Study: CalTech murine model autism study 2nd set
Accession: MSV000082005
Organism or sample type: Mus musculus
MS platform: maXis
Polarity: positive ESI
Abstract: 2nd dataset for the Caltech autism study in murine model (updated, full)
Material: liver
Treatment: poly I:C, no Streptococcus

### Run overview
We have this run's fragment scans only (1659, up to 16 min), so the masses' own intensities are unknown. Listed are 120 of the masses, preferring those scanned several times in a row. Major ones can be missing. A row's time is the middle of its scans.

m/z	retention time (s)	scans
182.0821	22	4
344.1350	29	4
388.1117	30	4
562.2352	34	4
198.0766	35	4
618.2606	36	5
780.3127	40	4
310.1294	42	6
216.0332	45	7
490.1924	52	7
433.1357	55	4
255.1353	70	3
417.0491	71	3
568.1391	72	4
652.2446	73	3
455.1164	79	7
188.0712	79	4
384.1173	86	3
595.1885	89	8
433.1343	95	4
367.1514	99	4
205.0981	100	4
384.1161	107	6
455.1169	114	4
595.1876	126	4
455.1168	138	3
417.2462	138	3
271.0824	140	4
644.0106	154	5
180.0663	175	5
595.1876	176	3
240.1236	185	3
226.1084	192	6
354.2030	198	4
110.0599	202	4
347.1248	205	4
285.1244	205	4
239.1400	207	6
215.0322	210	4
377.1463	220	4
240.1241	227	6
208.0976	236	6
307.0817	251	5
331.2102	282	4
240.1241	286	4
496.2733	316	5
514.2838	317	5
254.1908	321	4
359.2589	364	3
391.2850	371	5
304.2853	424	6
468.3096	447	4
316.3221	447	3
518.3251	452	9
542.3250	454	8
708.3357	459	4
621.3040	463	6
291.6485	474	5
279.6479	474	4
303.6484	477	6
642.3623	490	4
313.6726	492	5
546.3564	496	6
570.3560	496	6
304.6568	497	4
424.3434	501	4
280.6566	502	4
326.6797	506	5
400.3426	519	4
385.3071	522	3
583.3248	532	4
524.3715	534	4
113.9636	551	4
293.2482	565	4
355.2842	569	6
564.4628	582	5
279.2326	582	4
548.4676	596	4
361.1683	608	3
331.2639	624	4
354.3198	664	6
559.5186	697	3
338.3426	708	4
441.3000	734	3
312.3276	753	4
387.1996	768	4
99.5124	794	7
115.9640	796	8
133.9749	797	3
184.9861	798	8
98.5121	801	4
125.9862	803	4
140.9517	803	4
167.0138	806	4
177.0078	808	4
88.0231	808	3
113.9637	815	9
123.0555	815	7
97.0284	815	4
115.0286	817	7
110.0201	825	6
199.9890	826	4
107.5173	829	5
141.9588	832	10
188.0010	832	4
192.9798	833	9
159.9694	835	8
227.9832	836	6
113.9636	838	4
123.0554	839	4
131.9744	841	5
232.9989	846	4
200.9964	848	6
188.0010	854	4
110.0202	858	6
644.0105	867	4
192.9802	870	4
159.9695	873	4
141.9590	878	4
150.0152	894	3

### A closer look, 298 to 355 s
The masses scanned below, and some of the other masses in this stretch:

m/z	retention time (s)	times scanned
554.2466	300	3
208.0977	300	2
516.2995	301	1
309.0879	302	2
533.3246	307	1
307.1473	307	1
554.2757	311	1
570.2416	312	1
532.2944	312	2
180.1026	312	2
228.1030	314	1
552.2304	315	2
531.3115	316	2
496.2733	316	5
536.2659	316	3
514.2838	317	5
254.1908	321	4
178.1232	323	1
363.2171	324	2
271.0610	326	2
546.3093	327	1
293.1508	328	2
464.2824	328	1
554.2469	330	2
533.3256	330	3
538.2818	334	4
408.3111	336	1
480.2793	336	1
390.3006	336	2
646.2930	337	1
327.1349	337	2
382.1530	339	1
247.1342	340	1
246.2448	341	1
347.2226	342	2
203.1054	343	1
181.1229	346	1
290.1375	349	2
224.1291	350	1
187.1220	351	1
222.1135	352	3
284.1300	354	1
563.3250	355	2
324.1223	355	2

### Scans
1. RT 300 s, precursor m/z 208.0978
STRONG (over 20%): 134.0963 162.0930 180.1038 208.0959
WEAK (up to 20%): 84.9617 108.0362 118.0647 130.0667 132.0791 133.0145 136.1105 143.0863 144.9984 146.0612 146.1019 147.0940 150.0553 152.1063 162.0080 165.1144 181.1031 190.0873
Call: The ion is C11H14NO3+. Confidence 0.99.

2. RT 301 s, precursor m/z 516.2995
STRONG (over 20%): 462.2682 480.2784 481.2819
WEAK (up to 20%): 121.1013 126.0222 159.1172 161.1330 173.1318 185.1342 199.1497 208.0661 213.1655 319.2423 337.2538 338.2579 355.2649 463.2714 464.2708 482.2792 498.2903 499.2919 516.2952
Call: [M+H]+ of taurohyocholic acid (C26H45NO7S); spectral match. CC(CCC(=O)NCCS(=O)(=O)O)C1CCC2C3C(O)C(O)C4CC(O)CCC4(C)C3CCC12C. Class: Lipids and lipid-like molecules > Steroids and steroid derivatives.

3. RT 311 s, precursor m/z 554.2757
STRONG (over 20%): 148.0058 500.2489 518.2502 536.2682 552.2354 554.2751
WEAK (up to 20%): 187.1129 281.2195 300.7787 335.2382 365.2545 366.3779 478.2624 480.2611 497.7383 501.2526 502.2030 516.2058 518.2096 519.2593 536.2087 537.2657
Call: The ion is C26H45NNaO8S+. Confidence 0.98. Likely class: Steroids and steroid derivatives.

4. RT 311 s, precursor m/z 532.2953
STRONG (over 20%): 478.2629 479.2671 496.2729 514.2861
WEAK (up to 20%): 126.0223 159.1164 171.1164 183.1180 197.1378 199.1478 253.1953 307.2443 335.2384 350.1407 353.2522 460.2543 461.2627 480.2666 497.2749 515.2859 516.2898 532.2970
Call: Assigned product ions: 514.2861 C26H44NO7S+, 496.2729 C26H42NO6S+, 478.2629 C26H40NO5S+, 460.2543 C26H38NO4S+, 171.1164 C13H15+, 126.0223 C2H8NO3S+. Tentatively CC(CC(O)C(=O)NCCS(=O)(=O)O)C1CCC2C3C(O)CC4CC(O)CCC4(C)C3CC(O)C12C or a related isomer (C26H45NO8S, [M+H]+). Confidence 0.51. Likely class: Steroids and steroid derivatives.
Possible structures for C26H45NO8S [M+H]+ (probability):
CC(CC(O)C(=O)NCCS(=O)(=O)O)C1CCC2C3C(O)CC4CC(O)CCC4(C)C3CC(O)C12C (0.20)
CC(CC(O)C(=O)NCCS(=O)(=O)O)C1CC(O)C2C3C(O)CC4CC(O)CCC4(C)C3CCC12C (0.03)
none of these (0.77)

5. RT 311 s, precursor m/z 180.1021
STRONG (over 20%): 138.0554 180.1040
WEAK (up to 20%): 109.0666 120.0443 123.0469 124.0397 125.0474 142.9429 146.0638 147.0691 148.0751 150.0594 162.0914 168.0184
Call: Likely formula C10H13NO2 ([M+H]+, ion C10H14NO2+). Confidence 0.96.

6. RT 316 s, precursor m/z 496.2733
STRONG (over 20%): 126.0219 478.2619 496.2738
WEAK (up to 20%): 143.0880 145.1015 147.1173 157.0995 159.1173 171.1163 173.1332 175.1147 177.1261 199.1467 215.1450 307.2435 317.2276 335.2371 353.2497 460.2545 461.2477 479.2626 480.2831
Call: Appears at about the same time as scan 4, and together they fit one molecule, C26H45NO8S, as [M+H]+ there and [M+H-2H2O]+ here. So this ion is probably C26H42NO6S+.

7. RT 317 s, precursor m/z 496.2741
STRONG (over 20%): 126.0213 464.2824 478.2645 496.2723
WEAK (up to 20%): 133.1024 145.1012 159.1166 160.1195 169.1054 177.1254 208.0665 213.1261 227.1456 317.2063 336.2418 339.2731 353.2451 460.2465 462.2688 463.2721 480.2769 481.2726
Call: Comes out with scan 4, and together they fit one molecule, C26H45NO8S, as [M+H]+ there and [M+H-2H2O]+ here. That would make the ion C26H42NO6S+.

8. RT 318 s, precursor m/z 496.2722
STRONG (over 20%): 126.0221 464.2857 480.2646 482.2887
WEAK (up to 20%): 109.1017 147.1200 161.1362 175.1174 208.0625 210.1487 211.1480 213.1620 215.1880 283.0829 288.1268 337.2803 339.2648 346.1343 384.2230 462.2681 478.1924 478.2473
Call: Elutes with scan 4, and together they fit one molecule, C26H45NO8S, as [M+H]+ there and [M+H-2H2O]+ here. So this ion is probably C26H42NO6S+.

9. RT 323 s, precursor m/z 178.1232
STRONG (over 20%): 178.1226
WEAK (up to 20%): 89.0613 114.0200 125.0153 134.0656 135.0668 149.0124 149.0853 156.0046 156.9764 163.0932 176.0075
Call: The ion is C11H16NO+.

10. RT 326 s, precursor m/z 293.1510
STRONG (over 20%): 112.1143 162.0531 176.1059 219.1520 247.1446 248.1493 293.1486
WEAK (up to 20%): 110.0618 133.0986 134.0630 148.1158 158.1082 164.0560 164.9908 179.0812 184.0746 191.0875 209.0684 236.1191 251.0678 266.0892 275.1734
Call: Ion formula probably C15H21N2O4+.

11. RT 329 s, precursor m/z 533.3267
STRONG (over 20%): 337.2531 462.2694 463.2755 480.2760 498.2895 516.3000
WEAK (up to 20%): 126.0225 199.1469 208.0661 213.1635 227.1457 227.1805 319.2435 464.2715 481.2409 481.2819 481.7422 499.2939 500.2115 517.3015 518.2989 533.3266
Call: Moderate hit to Taurocholic acid, CC(CCC(=O)NCCS(=O)(=O)O)C1CCC2C3C(O)CC4CC(O)CCC4(C)C3CC(O)C12C; C26H45NO7S as [M+NH4]+. The formula is firmer than the structure. Belongs to Lipids and lipid-like molecules / Steroids and steroid derivatives.

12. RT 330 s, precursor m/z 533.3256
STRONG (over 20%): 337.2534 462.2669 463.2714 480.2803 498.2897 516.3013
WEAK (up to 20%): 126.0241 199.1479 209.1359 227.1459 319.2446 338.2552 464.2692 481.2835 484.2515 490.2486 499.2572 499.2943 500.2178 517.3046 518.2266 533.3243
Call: Assigned ions: 498.2897 C26H44NO6S+, 462.2669 C26H40NO4S+. Level 3: C26H45NO7S | [M+NH4]+ | Taurocholic acid or isomer | OC1CC2CC(O)CCC2(C)C2CC(O)C3(C)C(C(C)CCC(=O)NCCS(=O)(=O)O)CCC3C12. (Lipids and lipid-like molecules > Steroids and steroid derivatives)

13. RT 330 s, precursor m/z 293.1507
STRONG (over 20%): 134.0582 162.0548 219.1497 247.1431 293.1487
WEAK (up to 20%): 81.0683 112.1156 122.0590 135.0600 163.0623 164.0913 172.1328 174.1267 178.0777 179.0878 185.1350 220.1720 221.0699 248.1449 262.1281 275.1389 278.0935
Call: Likely formula C15H20N2O4 ([M+H]+, ion C15H21N2O4+). Confidence 0.83.

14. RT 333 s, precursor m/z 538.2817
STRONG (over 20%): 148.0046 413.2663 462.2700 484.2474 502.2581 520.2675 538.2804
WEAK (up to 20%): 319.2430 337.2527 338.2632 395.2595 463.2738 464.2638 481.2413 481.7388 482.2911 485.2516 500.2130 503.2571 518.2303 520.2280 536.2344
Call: Elutes with scan 11, and the two masses fit one molecule, C26H45NO7S, as [M+NH4]+ there and [M+Na]+ here. Assigned ions: 462.2700 C26H40NO4S+, 413.2663 C24H38NaO4+. [M+Na]+ of C26H45NO7S. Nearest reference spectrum Taurocholic acid, CC(CCC(=O)NCCS(=O)(=O)O)C1CCC2C3C(O)CC4CC(O)CCC4(C)C3CC(O)C12C; the fit is partial, so an isomer is as likely. Belongs to Steroids and steroid derivatives.

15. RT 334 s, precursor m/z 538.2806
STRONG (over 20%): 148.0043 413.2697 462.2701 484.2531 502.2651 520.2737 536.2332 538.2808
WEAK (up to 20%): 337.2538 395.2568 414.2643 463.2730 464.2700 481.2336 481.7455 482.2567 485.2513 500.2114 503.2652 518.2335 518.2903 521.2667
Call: Comes out with scan 11, and the two masses fit one molecule, C26H45NO7S, as [M+NH4]+ there and [M+Na]+ here. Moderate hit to Taurocholic acid, C12CC(O)C3(C)C(C(C)CCC(=O)NCCS(=O)(=O)O)CCC3C1C(O)CC1CC(O)CCC12C; C26H45NO7S as [M+Na]+. The formula is firmer than the structure. Compound class: Lipids and lipid-like molecules > Steroids and steroid derivatives.

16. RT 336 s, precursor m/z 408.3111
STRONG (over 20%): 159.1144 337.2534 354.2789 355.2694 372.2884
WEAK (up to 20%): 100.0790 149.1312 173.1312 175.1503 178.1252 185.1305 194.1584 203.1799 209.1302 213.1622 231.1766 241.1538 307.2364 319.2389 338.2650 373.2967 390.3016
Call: Ion formula probably C24H42NO4+. This ion alone may not settle the call. Confidence 0.87.

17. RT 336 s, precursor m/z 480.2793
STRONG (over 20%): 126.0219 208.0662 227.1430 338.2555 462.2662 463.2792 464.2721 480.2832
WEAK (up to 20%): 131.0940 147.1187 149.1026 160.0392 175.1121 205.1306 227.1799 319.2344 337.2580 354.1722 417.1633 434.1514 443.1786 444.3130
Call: Ion formula probably C26H42NO5S+. Confidence 0.81. Likely class: Steroids and steroid derivatives. Possibly formed in the source.

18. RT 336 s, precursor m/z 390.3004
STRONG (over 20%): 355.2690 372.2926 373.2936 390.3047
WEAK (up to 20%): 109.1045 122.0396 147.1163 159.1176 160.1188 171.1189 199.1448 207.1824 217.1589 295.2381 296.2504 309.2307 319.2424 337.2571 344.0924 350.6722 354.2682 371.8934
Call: The ion is C24H40NO3+. Confidence 0.93.

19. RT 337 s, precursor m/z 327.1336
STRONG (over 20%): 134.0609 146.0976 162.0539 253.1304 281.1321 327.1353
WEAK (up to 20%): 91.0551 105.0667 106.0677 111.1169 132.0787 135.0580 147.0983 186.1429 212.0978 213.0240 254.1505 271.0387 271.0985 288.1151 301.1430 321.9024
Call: Fragments: 271.0985 C16H15O4+, 146.0976 C10H12N+, 134.0609 C8H8NO+. Likely formula C18H18N2O4 ([M+H]+, ion C18H19N2O4+).

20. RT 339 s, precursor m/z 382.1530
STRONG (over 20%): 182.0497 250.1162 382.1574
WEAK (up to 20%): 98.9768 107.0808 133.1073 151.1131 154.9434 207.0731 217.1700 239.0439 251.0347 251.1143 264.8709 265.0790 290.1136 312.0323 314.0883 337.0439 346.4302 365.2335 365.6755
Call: Mass differences fit C5H8 to 314.0883. Small ions: 151.1131 C10H15O+, 107.0808 C3H11N2O2+.

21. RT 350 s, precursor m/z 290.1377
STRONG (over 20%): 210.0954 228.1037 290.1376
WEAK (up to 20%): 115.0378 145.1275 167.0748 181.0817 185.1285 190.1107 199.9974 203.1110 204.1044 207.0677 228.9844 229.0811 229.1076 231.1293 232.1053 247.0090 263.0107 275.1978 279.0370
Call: The ion is C14H21NNaO4+. This ion alone may not settle the call.

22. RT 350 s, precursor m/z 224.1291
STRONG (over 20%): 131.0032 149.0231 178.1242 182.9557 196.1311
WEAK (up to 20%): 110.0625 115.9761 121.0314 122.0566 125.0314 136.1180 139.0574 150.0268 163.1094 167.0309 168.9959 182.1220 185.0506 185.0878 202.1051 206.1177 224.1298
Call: Ion formula probably C12H18NO3+. Much of the strong signal is not assigned to this ion.

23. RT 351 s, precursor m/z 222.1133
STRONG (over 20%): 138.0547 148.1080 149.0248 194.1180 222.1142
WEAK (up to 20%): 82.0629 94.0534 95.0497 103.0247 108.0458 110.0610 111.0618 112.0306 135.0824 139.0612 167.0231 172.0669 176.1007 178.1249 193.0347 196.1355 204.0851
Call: Fragments: 194.1180 C11H16NO2+, 149.0248 C8H5O3+, 138.0547 C7H8NO2+. Likely formula C12H15NO3 ([M+H]+, ion C12H16NO3+). Confidence 0.83.
Possible structures for C12H15NO3 [M+H]+ (probability):
CCC(C)C1C(=O)OCc2ccc(C=O)n21 (0.12)
CC(C)CC1C(=O)OCc2ccc(C=O)n21 (0.04)
none of these (0.84)

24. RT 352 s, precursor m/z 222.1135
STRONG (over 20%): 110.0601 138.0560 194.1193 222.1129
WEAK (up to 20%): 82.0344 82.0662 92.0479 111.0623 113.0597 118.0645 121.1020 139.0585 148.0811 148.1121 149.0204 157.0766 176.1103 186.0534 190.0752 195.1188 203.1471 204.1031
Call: Likely formula C12H15NO3 ([M+H]+, ion C12H16NO3+). Confidence 0.77.

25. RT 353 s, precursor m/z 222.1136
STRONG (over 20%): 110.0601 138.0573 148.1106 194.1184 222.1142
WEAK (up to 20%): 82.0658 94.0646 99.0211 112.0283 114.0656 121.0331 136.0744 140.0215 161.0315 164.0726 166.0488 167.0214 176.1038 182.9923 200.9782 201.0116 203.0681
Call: Likely formula C12H15NO3 ([M+H]+, ion C12H16NO3+). Confidence 0.81.
Possible structures for C12H15NO3 [M+H]+ (probability):
CCC(C)C1C(=O)OCc2ccc(C=O)n21 (0.20)
CC(C)CC1C(=O)OCc2ccc(C=O)n21 (0.07)
none of these (0.73)

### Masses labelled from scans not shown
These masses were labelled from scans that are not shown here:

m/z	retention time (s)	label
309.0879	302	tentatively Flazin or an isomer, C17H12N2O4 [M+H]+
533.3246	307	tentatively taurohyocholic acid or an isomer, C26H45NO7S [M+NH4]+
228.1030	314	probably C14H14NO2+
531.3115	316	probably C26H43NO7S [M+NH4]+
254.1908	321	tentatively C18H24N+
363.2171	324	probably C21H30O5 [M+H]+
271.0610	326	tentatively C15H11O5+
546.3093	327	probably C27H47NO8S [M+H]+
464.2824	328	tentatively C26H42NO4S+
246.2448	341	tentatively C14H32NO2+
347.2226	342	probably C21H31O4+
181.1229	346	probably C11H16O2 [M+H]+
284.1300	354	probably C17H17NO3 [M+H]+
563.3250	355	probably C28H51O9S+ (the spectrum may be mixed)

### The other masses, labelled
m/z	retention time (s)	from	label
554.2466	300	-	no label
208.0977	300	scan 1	C11H14NO3+
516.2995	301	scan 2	putatively taurohyocholic acid, C26H45NO7S [M+H]+
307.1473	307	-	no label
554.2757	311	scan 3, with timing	probably [M+Na]+ of the molecule that gives 532.2944 (C26H45NO8S)
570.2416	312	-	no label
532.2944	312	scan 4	tentatively CC(CC(O)C(=O)NCCS(=O)(=O)O)C1CCC2C3C(O)CC4CC(O)CCC4(C)C3CC(O)C12C or an isomer, C26H45NO8S [M+H]+
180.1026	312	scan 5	probably C10H13NO2 [M+H]+
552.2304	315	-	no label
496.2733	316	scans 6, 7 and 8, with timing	probably [M+H-2H2O]+ of the molecule that gives 532.2944 (C26H45NO8S)
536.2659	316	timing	probably [M+Na]+ of the molecule that gives 531.3115 (C26H43NO7S)
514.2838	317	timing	probably [M+H-H2O]+ of the molecule that gives 532.2944 (C26H45NO8S)
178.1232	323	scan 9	probably C11H16NO+
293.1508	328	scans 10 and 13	probably C15H20N2O4 [M+H]+
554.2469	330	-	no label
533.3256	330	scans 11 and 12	tentatively Taurocholic acid or an isomer, C26H45NO7S [M+NH4]+
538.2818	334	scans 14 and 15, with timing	probably [M+Na]+ of the molecule that gives 533.3256 (tentatively Taurocholic acid or an isomer)
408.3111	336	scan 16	tentatively C24H42NO4+
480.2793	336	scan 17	tentatively C26H42NO5S+
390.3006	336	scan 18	C24H40NO3+
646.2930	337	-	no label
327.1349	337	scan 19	probably C18H18N2O4 [M+H]+
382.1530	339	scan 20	no label
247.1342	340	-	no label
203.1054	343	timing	probably [M+Na]+ of the molecule that gives 181.1229 (C11H16O2)
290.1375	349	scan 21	probably C14H21NNaO4+
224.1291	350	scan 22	tentatively C12H18NO3+ (the spectrum may be mixed)
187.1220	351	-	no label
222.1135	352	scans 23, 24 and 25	probably C12H15NO3 [M+H]+
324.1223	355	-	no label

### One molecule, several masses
- At 312 s, 4 masses probably come from one molecule, tentatively CC(CC(O)C(=O)NCCS(=O)(=O)O)C1CCC2C3C(O)CC4CC(O)CCC4(C)C3CC(O)C12C or an isomer (C26H45NO8S): 532.2944 [M+H]+, 554.2757 [M+Na]+, 514.2838 [M+H-H2O]+ and 496.2733 [M+H-2H2O]+.
- At 316 s, 2 masses probably come from one molecule, C26H43NO7S: 531.3115 [M+NH4]+ and 536.2659 [M+Na]+.
- At 330 s, 2 masses probably come from one molecule, tentatively Taurocholic acid or an isomer (C26H45NO7S): 533.3256 [M+NH4]+ and 538.2818 [M+Na]+.
- At 346 s, 2 masses probably come from one molecule, C11H16O2: 181.1229 [M+H]+ and 203.1054 [M+Na]+.